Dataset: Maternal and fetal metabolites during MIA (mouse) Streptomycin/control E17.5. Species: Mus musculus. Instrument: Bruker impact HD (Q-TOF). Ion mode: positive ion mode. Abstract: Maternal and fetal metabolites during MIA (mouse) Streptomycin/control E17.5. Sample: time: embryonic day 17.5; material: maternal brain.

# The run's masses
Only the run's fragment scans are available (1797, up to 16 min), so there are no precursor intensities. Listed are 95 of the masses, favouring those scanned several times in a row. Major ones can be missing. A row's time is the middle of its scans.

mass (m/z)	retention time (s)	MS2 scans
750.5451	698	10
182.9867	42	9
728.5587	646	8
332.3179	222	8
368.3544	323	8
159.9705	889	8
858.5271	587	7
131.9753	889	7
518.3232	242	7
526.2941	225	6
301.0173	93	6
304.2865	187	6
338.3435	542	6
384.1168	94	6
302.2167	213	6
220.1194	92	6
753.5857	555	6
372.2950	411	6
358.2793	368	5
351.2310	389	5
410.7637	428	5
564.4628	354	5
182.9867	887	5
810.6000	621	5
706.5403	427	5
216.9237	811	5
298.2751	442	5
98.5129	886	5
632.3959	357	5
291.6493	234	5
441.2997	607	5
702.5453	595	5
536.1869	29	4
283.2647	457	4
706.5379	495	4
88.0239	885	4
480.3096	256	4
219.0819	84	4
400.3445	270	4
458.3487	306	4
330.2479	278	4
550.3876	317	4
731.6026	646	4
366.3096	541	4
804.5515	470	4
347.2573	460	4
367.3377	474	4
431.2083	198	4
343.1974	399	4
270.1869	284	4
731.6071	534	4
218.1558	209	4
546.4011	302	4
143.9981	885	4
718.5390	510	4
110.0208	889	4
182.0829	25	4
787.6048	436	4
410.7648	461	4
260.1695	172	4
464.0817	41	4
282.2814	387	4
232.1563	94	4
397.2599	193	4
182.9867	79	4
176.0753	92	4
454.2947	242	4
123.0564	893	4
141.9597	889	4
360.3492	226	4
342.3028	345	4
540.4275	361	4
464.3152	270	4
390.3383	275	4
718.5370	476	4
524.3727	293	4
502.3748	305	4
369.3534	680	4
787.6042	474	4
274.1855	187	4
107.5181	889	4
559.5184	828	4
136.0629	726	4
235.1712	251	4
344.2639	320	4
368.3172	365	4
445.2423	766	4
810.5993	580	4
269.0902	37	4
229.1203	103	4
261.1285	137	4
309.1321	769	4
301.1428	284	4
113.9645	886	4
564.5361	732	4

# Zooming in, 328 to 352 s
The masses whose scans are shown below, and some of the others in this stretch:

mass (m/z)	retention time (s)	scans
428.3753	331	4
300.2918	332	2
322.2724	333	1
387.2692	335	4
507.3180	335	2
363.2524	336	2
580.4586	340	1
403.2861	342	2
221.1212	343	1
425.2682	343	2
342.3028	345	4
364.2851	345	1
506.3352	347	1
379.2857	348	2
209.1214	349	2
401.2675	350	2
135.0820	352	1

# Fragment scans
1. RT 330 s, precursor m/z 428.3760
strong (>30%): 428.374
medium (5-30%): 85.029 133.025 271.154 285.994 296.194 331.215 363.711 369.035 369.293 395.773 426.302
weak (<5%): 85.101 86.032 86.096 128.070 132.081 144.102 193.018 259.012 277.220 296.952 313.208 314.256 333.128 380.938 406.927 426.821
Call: Tentative composition C25H50NO4+.

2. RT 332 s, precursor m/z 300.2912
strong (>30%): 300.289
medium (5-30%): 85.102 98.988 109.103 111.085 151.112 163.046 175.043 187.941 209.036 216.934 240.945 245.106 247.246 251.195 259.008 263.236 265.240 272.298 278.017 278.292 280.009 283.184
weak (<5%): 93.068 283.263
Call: Composition C18H38NO2+; not identified further.

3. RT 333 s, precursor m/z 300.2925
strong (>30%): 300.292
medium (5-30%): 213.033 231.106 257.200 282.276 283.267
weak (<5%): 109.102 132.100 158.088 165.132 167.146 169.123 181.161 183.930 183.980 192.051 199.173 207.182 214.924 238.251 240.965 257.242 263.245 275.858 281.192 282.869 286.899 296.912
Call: Tentative composition C18H38NO2+. A better scan would help confirm this.

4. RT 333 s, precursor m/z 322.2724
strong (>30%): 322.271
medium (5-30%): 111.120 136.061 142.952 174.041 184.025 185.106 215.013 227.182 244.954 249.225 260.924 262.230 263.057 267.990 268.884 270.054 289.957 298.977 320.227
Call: Composition C18H37NNaO2+; not identified further. This ion alone may not settle the call.

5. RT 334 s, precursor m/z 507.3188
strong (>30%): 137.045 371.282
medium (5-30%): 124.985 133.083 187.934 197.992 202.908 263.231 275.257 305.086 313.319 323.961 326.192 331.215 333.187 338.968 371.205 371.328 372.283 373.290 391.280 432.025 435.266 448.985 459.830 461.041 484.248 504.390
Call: Tentative composition C26H43N4O6+. Confidence 0.54.
Peaks:
- m/z 391.280 C19H39N2O6+
- m/z 371.205 C17H29N3O6+•
- m/z 333.187 C23H25O2+
- m/z 137.045 C4H9O5+

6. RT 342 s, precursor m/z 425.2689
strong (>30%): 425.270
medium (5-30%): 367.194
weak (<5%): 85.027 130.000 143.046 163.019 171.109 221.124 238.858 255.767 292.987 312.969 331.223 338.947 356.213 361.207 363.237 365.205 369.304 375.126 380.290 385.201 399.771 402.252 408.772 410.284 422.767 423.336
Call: Tentative composition C25H38NaO4+. This ion alone may not settle the call.

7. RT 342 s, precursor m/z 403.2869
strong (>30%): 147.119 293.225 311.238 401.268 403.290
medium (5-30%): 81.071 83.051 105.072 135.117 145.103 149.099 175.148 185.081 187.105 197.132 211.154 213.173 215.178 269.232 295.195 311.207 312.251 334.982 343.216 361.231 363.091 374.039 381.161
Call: Low-mass fragments fit 147.119 C11H15+, 135.117 C10H15+, 83.051 C5H7O+, 81.071 C6H9+.

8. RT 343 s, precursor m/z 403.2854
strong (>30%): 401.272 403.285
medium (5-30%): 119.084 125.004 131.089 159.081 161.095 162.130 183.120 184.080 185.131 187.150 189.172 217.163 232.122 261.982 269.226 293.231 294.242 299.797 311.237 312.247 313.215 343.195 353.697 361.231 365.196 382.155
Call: Tentative composition C25H39O4+.

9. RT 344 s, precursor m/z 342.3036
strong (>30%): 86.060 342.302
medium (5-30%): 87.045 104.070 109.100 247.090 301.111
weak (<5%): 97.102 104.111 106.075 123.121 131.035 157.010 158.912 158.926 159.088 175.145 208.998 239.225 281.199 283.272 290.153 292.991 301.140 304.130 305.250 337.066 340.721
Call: [M+H]+ of C20H39NO3; a weak lead is GABA-C16:0, CCCCCCCCCCCCCCCC(=O)NCCCC(=O)O or something close to it. Confidence 0.56.
Candidates for C20H39NO3 [M+H]+, with the chance of each:
- GABA-C16:0, CCCCCCCCCCCCCCCC(=O)NCCCC(=O)O: 45%
- something else: 55%
Peaks:
- m/z 342.302 precursor
- m/z 104.070 C4H10NO2+
- m/z 97.102 C7H13+
- m/z 87.045 C4H7O2+
- m/z 86.060 C4H8NO+

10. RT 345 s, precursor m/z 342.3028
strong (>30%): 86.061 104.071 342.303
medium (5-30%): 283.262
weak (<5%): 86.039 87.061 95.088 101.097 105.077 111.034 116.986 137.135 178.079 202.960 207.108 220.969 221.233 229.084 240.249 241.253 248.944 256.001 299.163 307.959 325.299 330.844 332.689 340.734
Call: [M+H]+ of C20H39NO3; a weak lead is GABA-C16:0, CCCCCCCCCCCCCCCC(=O)NCCCC(=O)O or something close to it. A better scan would help confirm this. Confidence 0.69.
Candidates for C20H39NO3 [M+H]+, with the chance of each:
- GABA-C16:0, CCCCCCCCCCCCCCCC(=O)NCCCC(=O)O: 40%
- something else: 60%
Peaks:
- m/z 342.303 precursor
- m/z 104.071 C4H10NO2+
- m/z 86.061 C4H8NO+

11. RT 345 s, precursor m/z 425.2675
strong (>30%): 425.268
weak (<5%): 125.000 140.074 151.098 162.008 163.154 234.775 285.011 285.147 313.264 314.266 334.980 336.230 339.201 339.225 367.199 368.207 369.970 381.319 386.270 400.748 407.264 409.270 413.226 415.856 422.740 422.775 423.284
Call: Tentative composition C25H38NaO4+. This ion alone may not settle the call.

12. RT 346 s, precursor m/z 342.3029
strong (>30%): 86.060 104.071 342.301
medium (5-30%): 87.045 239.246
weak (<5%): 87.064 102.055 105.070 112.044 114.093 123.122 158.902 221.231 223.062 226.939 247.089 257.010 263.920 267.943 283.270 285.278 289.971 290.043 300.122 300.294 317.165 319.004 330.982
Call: Likely GABA-C16:0, CCCCCCCCCCCCCCCC(=O)NCCCC(=O)O or a close isomer (C20H39NO3, [M+H]+). Confidence 0.74.
Candidates for C20H39NO3 [M+H]+, with the chance of each:
- GABA-C16:0, CCCCCCCCCCCCCCCC(=O)NCCCC(=O)O: 45%
- something else: 55%
Peaks:
- m/z 342.301 precursor
- m/z 105.070 C8H9+
- m/z 104.071 C4H10NO2+
- m/z 102.055 C4H8NO2+
- m/z 87.045 C4H7O2+
- m/z 86.060 C4H8NO+

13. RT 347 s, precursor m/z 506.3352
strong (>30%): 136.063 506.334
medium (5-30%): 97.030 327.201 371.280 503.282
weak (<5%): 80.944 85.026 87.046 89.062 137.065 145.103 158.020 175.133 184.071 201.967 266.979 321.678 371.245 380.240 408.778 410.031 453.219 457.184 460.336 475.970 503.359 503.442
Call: Tentative composition C26H44N5O5+. Confidence 0.56.
Candidates for C26H43N5O5 [M+H]+, with the chance of each:
- CCCCCCCCCCCCCCCC(=O)OCC1OC(n2cnc3c(N)ncnc32)C(O)C1O: 39%
- CCCCCCCCCCCCCCCC(=O)OC1C(O)C(CO)OC1n1cnc2c(N)ncnc21: 4%
- CCCCCCCCCCCCCCCC(=O)OC1C(CO)OC(n2cnc3c(N)ncnc32)C1O: 4%
- something else: 53%
Peaks:
- m/z 506.334 precursor
- m/z 136.063 C5H6N5+
- m/z 97.030 C5H5O2+

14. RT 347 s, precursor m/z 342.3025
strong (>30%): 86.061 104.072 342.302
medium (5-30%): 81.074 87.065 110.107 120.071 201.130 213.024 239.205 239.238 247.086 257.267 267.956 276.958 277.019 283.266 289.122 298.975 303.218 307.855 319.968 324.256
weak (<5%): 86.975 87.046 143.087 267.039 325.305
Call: Likely GABA-C16:0, CCCCCCCCCCCCCCCC(=O)NCCCC(=O)O or a close isomer (C20H39NO3, [M+H]+). Confidence 0.74.
Candidates for C20H39NO3 [M+H]+, with the chance of each:
- GABA-C16:0, CCCCCCCCCCCCCCCC(=O)NCCCC(=O)O: 45%
- something else: 55%
Peaks:
- m/z 342.302 precursor
- m/z 283.266 C18H35O2+ loss of C2H5NO
- m/z 239.238 C16H31O+
- m/z 143.087 C11H11+
- m/z 104.072 C4H10NO2+
- m/z 86.061 C4H8NO+

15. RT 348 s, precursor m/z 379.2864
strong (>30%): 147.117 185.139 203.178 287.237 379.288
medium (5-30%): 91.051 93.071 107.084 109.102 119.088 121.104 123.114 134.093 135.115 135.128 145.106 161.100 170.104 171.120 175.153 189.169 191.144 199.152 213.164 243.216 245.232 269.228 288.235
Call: Tentatively the lipid MG 20:4 (C23H38O4, [M+H]+).

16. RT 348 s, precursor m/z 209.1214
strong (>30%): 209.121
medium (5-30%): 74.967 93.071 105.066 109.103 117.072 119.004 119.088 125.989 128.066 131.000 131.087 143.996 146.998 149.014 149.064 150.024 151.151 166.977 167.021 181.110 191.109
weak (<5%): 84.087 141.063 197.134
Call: Possibly a dimer of the ion at 105.066.

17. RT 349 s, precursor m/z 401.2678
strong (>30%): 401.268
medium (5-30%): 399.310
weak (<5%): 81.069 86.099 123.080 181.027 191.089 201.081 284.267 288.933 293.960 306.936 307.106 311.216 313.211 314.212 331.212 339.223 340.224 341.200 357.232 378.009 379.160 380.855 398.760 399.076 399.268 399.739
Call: Elutes with scan 15, and together they fit one molecule, C23H38O4, as [M+H]+ there and [M+Na]+ here. The ion is then C23H38NaO4+.

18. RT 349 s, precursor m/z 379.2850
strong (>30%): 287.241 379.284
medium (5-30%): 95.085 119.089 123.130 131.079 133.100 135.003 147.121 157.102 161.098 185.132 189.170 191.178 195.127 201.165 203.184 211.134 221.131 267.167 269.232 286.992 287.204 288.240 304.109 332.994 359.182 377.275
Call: Composition C23H39O4+; not identified further. A better scan would help confirm this. Some main peaks are unassigned, so the spectrum may be mixed.

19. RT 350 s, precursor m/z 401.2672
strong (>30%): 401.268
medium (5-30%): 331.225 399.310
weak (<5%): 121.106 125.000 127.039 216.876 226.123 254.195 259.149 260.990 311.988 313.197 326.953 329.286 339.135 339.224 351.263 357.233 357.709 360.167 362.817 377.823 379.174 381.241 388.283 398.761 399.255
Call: Appears at about the same time as scan 15, and together they fit one molecule, C23H38O4, as [M+H]+ there and [M+Na]+ here. So this ion is probably C23H38NaO4+.

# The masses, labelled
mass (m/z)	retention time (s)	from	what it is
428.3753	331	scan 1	tentatively C25H50NO4+
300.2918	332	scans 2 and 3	probably C18H38NO2+
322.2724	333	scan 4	probably C18H37NNaO2+
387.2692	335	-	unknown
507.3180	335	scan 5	tentatively C26H43N4O6+
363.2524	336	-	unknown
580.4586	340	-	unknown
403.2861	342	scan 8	tentatively C25H39O4+
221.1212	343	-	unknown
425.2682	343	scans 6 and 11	tentatively C25H38NaO4+
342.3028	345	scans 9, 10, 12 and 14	likely GABA-C16:0 or an isomer, C20H39NO3 [M+H]+
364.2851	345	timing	probably [M+Na]+ of the molecule that gives 342.3028 (likely GABA-C16:0 or an isomer)
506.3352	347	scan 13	tentatively C26H44N5O5+
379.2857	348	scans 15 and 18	tentatively MG 20:4, C23H38O4 [M+H]+
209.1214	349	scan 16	unknown
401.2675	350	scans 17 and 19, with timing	probably [M+Na]+ of the molecule that gives 379.2857 (tentatively MG 20:4)
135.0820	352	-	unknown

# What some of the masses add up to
- At 345 s, 2 masses probably come from one molecule, likely GABA-C16:0 or an isomer (C20H39NO3): 342.3028 [M+H]+ and 364.2851 [M+Na]+.
- At 348 s, 2 masses probably come from one molecule, tentatively MG 20:4 (C23H38O4): 379.2857 [M+H]+ and 401.2675 [M+Na]+.